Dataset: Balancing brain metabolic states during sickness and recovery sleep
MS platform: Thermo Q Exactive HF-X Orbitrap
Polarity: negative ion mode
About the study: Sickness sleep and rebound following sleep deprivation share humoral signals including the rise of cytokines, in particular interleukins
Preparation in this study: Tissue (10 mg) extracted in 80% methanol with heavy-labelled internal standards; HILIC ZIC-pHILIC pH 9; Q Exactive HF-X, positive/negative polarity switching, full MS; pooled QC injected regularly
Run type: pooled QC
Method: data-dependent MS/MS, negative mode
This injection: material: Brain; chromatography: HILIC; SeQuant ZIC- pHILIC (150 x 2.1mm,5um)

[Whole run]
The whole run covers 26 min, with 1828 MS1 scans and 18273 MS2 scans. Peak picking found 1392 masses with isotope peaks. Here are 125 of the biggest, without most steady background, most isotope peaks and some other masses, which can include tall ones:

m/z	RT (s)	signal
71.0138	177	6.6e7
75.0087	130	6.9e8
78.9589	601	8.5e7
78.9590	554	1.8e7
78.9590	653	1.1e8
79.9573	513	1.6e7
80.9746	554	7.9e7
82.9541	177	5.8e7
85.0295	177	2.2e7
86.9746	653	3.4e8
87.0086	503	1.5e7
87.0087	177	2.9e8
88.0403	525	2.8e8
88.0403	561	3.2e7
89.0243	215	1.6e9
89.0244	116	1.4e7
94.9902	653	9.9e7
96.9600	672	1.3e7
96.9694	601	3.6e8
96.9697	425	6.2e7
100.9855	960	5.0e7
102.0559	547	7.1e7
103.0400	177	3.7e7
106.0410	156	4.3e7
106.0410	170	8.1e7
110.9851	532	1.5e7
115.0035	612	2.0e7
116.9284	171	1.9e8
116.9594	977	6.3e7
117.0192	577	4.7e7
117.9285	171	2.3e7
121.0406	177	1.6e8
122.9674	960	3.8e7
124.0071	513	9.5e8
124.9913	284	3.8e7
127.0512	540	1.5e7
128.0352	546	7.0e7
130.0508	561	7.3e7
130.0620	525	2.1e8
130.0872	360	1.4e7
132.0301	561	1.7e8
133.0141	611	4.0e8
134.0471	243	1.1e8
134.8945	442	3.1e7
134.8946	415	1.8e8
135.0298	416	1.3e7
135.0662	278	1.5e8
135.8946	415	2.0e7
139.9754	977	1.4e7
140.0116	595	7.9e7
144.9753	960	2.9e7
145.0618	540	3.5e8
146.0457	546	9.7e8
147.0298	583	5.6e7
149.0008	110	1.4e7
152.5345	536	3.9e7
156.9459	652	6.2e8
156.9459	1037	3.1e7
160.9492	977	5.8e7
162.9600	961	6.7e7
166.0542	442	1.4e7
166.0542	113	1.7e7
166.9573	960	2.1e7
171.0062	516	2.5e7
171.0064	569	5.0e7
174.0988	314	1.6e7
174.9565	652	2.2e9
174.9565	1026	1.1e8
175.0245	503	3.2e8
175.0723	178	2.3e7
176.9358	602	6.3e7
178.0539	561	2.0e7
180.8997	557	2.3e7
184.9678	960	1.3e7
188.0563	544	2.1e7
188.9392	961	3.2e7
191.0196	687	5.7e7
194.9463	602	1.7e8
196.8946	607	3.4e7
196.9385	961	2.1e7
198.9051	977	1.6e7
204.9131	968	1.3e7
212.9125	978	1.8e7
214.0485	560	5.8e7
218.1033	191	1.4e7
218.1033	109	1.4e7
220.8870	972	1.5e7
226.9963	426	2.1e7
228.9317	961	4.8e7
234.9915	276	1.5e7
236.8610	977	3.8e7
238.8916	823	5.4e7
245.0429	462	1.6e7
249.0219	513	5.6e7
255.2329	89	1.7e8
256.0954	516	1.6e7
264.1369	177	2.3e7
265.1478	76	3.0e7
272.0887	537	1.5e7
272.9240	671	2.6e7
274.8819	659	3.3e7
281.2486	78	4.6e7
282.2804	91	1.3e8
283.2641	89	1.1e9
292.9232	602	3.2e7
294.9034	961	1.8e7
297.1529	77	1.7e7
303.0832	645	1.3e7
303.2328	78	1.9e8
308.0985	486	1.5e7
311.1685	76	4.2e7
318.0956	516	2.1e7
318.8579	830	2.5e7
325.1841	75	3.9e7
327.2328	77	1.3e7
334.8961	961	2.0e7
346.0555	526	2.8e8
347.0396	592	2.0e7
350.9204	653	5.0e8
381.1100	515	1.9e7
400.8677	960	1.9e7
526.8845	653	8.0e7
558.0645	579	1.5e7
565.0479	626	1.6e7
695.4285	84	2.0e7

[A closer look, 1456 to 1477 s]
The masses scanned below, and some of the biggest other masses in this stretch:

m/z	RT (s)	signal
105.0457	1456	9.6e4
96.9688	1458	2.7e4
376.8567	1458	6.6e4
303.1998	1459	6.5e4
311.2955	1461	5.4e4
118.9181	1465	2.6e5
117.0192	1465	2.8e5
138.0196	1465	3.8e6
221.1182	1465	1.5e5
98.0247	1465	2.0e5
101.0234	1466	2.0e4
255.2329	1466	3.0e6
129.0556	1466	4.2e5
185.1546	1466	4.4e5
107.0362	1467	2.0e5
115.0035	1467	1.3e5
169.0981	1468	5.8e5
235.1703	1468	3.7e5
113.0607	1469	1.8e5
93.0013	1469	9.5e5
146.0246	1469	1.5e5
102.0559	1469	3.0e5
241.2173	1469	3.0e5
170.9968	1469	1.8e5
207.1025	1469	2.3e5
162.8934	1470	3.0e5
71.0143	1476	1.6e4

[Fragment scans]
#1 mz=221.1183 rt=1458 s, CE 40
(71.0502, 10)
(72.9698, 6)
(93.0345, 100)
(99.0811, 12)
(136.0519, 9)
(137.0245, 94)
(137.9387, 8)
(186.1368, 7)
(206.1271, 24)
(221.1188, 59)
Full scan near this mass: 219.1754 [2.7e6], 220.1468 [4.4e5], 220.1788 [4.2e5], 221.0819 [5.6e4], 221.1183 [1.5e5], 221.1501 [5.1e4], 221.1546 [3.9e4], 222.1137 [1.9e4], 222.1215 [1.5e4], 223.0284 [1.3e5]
[M-H]- of C13H18O3; a weak lead is Hexyl salicylate, CCCCCCOC(=O)c1ccccc1O or something close to it. Likely class: Benzene and substituted derivatives.
Peaks:
- 71.0502 = C4H7O-
- 93.0345 = C6H5O-
- 99.0811 = C6H11O-
- 137.0245 = C7H5O3- (loss of C6H12)
- 221.1188 = C13H17O3- (precursor)
Chance of each structure for C13H18O3 [M-H]-:
- Hexyl salicylate, CCCCCCOC(=O)c1ccccc1O, p=41%
- other, p=59%

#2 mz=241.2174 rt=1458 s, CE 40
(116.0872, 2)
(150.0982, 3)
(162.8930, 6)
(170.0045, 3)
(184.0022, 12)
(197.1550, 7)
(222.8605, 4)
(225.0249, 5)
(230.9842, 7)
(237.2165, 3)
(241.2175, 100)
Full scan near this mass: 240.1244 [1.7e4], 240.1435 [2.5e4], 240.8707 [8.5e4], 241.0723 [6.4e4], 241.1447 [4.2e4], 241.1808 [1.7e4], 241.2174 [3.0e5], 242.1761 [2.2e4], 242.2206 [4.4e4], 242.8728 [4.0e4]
Ion C15H29O2-, likely [M-H]- of C15H30O2; structure open.

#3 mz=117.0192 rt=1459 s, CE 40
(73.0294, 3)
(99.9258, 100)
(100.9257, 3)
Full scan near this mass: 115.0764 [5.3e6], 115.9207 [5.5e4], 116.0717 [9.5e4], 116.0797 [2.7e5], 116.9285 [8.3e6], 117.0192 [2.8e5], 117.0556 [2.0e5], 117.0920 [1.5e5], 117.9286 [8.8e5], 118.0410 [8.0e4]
The ion is C4H5O4-. The spectrum may be mixed.

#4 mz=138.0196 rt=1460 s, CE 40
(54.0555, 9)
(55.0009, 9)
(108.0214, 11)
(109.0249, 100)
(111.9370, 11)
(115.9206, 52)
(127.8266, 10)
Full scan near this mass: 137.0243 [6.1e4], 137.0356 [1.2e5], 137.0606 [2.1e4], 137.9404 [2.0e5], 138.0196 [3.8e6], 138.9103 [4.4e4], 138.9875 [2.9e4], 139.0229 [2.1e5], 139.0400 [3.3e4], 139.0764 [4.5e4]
Ion C6H4NO3-, likely [M-H]- of C6H5NO3; structure open. Much of the strong signal is not assigned to this ion.

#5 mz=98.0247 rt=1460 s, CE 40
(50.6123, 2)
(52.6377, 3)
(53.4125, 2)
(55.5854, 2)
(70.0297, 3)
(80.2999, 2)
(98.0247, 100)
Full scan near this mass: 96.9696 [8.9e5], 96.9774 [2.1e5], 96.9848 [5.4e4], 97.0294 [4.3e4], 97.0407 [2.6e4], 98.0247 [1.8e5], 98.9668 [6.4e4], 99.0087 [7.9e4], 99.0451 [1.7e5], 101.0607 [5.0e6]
The ion is C4H4NO2-. A better scan would help confirm this.

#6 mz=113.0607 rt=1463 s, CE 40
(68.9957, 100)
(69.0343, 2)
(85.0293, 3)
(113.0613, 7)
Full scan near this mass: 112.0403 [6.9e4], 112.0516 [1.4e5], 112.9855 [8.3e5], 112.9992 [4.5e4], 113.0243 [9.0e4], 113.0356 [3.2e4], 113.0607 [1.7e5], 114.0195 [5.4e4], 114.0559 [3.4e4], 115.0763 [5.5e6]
Ion C6H9O2-, likely [M-H]- of C6H10O2; structure open. Much of the strong signal is not assigned to this ion. The spectrum may be mixed.

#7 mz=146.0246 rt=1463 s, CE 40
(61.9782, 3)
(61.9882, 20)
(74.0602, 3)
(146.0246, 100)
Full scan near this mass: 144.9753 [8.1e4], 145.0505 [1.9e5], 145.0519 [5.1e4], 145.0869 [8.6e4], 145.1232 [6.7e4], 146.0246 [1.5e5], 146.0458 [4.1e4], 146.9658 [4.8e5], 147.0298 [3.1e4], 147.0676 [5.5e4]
The ion is C8H4NO2-.

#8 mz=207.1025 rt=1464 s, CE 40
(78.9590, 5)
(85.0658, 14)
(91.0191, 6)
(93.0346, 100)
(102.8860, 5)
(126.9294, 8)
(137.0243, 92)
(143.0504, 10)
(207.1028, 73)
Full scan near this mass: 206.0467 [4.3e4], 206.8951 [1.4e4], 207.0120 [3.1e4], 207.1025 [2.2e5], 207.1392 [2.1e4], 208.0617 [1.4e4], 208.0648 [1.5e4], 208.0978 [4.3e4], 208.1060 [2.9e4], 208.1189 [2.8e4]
Ion C12H15O3-, likely [M-H]- of C12H16O3; structure open. Likely class: Benzene and substituted derivatives.
Peaks:
- 85.0658 = C5H9O-
- 93.0346 = C6H5O-
- 137.0243 = C7H5O3- (loss of C5H10)
- 143.0504 = C10H7O-
- 207.1028 = C12H15O3- (precursor)
Chance of each structure for C12H16O3 [M-H]-:
- Isoamyl salicylate, CC(C)CCOC(=O)c1ccccc1O, p=36%
- Amyl salicylate, CCCCCOC(=O)c1ccccc1O, p=21%
- 2-methylbutyl 2-hydroxybenzoate, CCC(C)COC(=O)c1ccccc1O, p=4%
- other, p=39%

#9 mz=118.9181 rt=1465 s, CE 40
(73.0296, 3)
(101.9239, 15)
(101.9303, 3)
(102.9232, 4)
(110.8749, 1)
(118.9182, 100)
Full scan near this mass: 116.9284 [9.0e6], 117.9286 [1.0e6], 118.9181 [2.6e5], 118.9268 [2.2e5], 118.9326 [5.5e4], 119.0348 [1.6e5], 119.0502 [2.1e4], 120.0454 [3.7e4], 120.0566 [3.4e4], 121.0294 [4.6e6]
Reads as inorganic or metal-containing ion. The spectrum may be mixed.

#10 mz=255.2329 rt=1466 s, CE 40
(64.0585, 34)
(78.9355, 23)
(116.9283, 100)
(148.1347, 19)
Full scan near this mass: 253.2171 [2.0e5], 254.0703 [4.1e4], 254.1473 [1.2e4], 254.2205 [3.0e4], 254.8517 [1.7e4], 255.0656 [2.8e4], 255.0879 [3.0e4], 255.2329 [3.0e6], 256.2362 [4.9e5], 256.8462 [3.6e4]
The ion is C16H31O2-. Much of the strong signal is not assigned to this ion.

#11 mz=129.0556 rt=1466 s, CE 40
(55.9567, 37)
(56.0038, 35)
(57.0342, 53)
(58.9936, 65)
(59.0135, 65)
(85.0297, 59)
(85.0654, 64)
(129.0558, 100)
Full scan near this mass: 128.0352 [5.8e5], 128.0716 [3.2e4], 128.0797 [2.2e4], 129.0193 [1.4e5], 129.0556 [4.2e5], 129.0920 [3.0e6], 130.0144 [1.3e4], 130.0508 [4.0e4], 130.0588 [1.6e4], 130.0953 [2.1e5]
The ion is C6H9O3-. The spectrum may be mixed.
Peaks:
- 57.0342 = C3H5O- (loss of C3H4O2)
- 59.0135 = C2H3O2- (loss of C4H6O)
- 85.0297 = C4H5O2- (loss of C2H4O)
- 85.0654 = C5H9O- (loss of CO2)
- 129.0558 = C6H9O3- (precursor)

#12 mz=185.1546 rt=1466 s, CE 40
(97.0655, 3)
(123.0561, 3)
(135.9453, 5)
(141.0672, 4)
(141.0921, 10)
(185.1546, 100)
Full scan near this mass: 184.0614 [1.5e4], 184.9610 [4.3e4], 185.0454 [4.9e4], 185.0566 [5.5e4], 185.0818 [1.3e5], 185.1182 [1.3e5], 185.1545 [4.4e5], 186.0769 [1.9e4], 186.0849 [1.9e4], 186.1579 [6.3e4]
Ion C11H21O2-, likely [M-H]- of C11H22O2; structure open. Likely class: Fatty Acyls.
Peaks:
- 97.0655 = C6H9O- (loss of C5H12O)
- 141.0921 = C8H13O2- (loss of C3H8)
- 185.1546 = C11H21O2- (precursor)

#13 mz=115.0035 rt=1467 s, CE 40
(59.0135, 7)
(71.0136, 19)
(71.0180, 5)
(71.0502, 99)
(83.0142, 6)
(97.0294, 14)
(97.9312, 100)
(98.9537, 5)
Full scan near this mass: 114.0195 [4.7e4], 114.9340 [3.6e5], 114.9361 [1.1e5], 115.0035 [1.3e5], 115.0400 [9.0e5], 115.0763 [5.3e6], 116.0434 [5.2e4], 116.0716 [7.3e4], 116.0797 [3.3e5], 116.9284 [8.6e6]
The ion is C4H3O4-. The spectrum may be mixed.

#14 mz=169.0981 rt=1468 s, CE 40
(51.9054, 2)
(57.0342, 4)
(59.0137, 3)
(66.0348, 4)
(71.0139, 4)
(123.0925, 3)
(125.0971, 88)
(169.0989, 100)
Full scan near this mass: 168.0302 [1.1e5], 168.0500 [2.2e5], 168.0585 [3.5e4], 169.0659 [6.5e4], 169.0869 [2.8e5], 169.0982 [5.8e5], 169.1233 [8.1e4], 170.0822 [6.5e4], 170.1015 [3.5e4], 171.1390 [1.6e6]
The ion is C8H13N2O2-.

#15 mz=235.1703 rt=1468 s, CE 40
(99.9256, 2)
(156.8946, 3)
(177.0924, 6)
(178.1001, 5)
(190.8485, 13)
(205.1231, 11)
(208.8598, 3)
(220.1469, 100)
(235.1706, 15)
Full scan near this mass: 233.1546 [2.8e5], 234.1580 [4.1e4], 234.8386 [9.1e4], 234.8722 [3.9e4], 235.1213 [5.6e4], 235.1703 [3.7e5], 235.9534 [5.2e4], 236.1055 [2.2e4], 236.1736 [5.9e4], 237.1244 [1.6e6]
Ion C15H23O2-, likely [M-H]- of C15H24O2; structure open. Likely class: Phenols.
Peaks:
- 177.0924 = C11H13O2- (loss of C4H10)
- 205.1231 = C13H17O2- (loss of C2H6)
- 220.1469 = C14H20O2-•
- 235.1706 = C15H23O2- (precursor)
Chance of each structure for C15H24O2 [M-H]-:
- 2,6-di-tert-butyl-4-methoxyphenol, COc1cc(C(C)(C)C)c(O)c(C(C)(C)C)c1, p=31%
- 2,5-Di-tert-butyl-4-methoxyphenol, COc1cc(C(C)(C)C)c(O)cc1C(C)(C)C, p=16%
- other, p=53%

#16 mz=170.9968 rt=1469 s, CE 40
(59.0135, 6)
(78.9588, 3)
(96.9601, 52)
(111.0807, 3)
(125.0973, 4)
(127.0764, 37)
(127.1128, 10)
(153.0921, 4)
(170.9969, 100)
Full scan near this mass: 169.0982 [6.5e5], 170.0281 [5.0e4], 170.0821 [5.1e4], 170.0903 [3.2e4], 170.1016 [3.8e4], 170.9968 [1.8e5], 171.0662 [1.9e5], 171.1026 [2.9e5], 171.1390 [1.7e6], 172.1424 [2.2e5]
The ion is C3H7O6S-. Likely class: Organic sulfuric acids and derivatives.
Peaks:
- 59.0135 = C2H3O2-
- 96.9601 = HO4S- (loss of C3H6O2)
- 170.9969 = C3H7O6S- (precursor)

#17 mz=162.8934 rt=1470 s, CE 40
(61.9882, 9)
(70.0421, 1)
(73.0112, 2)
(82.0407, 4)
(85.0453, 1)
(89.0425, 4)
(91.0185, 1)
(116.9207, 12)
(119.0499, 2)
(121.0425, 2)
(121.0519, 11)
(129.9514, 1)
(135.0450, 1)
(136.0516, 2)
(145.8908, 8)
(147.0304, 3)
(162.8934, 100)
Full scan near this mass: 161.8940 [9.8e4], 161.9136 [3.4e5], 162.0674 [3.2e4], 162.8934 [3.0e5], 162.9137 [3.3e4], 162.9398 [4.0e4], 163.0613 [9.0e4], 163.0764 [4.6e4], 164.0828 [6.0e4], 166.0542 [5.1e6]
Formula: undetermined. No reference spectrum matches.

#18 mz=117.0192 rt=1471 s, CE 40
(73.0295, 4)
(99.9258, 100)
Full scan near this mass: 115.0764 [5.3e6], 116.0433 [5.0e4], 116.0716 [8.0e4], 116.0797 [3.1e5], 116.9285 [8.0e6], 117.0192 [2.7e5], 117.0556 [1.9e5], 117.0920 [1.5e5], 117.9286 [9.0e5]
The ion is C4H5O4-. The spectrum may be mixed.

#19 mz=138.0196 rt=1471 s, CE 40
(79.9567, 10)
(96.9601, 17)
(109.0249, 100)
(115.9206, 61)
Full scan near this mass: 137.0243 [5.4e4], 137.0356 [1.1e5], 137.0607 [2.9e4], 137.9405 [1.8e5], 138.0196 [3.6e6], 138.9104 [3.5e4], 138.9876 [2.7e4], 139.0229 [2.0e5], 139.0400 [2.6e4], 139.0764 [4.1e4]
The ion is C6H4NO3-. Much of the strong signal is not assigned to this ion.

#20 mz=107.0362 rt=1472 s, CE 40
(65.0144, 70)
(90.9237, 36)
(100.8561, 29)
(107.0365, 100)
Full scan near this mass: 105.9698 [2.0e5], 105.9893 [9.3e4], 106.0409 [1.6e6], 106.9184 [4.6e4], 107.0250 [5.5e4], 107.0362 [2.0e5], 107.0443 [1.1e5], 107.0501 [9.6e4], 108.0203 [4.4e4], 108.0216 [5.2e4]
Ion C4H3N4-, likely [M-H]- of C4H4N4; structure open.
Peaks:
- 65.0144 = C3HN2- (loss of CH2N2)
- 107.0365 = C4H3N4- (precursor)

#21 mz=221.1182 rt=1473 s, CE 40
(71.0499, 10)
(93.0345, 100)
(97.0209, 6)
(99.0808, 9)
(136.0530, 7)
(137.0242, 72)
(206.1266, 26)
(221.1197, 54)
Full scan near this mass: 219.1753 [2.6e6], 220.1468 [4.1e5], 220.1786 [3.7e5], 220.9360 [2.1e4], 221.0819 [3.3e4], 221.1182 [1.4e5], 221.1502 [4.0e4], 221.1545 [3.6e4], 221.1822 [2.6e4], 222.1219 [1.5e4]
[M-H]- of C13H18O3; a weak lead is Hexyl salicylate, CCCCCCOC(=O)c1ccccc1O or something close to it. Likely class: Benzene and substituted derivatives. The spectrum may be mixed.
Peaks:
- 71.0499 = C4H7O-
- 93.0345 = C6H5O-
- 99.0808 = C6H11O-
- 137.0242 = C7H5O3- (loss of C6H12)
- 221.1197 = C13H17O3- (precursor)
Chance of each structure for C13H18O3 [M-H]-:
- Hexyl salicylate, CCCCCCOC(=O)c1ccccc1O, p=41%
- other, p=59%

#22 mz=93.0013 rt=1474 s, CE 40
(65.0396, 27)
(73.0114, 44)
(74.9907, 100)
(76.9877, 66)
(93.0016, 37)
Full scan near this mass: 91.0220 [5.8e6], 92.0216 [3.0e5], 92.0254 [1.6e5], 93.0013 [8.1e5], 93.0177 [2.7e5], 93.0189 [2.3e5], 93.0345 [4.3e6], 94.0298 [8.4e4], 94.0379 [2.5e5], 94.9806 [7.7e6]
Tentative composition C2H5O2S-. This ion alone may not settle the call. The spectrum may be mixed.

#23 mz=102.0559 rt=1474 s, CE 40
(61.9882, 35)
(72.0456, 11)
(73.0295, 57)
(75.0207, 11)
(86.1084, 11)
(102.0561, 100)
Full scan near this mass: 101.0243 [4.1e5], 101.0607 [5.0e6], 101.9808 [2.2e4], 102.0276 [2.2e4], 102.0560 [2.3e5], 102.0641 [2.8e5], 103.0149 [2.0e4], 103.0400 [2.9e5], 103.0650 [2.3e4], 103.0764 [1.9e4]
Formula: undetermined. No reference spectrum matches. The spectrum may be mixed.

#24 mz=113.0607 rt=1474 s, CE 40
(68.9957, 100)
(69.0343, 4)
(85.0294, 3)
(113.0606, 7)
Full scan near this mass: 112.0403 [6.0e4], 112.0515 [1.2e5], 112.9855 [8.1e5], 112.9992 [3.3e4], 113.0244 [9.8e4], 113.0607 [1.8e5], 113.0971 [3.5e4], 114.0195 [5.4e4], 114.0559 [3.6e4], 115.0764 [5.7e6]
Ion C6H9O2-, likely [M-H]- of C6H10O2; structure open. Much of the strong signal is not assigned to this ion. The spectrum may be mixed.

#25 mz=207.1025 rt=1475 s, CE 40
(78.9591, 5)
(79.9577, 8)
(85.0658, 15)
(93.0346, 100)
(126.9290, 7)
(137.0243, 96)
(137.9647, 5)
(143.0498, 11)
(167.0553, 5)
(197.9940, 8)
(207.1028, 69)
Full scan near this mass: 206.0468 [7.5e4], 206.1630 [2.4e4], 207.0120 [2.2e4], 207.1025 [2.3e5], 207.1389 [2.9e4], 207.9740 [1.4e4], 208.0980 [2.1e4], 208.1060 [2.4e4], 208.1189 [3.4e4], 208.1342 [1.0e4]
Ion C12H15O3-, likely [M-H]- of C12H16O3; structure open. Likely class: Benzene and substituted derivatives.
Peaks:
- 85.0658 = C5H9O-
- 93.0346 = C6H5O-
- 137.0243 = C7H5O3- (loss of C5H10)
- 143.0498 = C10H7O-
- 207.1028 = C12H15O3- (precursor)
Chance of each structure for C12H16O3 [M-H]-:
- Isoamyl salicylate, CC(C)CCOC(=O)c1ccccc1O, p=35%
- Amyl salicylate, CCCCCOC(=O)c1ccccc1O, p=21%
- 2-methylbutyl 2-hydroxybenzoate, CCC(C)COC(=O)c1ccccc1O, p=4%
- other, p=40%

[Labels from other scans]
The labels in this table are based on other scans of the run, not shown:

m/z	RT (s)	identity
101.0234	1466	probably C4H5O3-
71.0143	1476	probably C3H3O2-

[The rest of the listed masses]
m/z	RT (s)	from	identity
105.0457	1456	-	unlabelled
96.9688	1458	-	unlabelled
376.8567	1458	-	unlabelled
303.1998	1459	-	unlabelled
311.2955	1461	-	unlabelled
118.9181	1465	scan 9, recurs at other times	probably an inorganic or metal-containing ion (perhaps background, or a peak's tail)
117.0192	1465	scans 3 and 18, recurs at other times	probably C4H5O4- (the spectrum may be mixed) (perhaps background, or a peak's tail)
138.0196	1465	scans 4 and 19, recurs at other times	probably C6H5NO3 [M-H]- (the spectrum may be mixed) (perhaps background, or a peak's tail)
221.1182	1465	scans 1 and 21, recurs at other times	tentatively Hexyl salicylate or an isomer, C13H18O3 [M-H]- (perhaps background, or a peak's tail)
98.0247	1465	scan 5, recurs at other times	probably C4H4NO2- (perhaps background, or a peak's tail)
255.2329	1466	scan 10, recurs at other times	probably C16H31O2- (the spectrum may be mixed) (perhaps background, or a peak's tail)
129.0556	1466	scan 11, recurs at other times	C6H9O3- (the spectrum may be mixed) (perhaps background, or a peak's tail)
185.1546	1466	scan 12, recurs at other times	probably C11H22O2 [M-H]- (perhaps background, or a peak's tail)
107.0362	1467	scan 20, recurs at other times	probably C4H4N4 [M-H]- (perhaps background, or a peak's tail)
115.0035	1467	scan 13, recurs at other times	probably C4H3O4- (the spectrum may be mixed) (perhaps background, or a peak's tail)
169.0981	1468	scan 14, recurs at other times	probably C8H13N2O2- (perhaps background, or a peak's tail)
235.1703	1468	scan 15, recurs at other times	probably C15H24O2 [M-H]- (perhaps background, or a peak's tail)
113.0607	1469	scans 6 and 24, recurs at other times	probably C6H10O2 [M-H]- (the spectrum may be mixed) (perhaps background, or a peak's tail)
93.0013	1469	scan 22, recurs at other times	tentatively C2H5O2S- (the spectrum may be mixed) (perhaps background, or a peak's tail)
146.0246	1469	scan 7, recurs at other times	probably C8H4NO2- (perhaps background, or a peak's tail)
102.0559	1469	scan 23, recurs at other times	unlabelled (perhaps background, or a peak's tail)
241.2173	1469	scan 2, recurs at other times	probably C15H30O2 [M-H]- (perhaps background, or a peak's tail)
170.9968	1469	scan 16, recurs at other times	C3H7O6S- (perhaps background, or a peak's tail)
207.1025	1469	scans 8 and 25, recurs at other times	probably C12H16O3 [M-H]- (perhaps background, or a peak's tail)
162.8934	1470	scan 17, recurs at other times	unlabelled (perhaps background, or a peak's tail)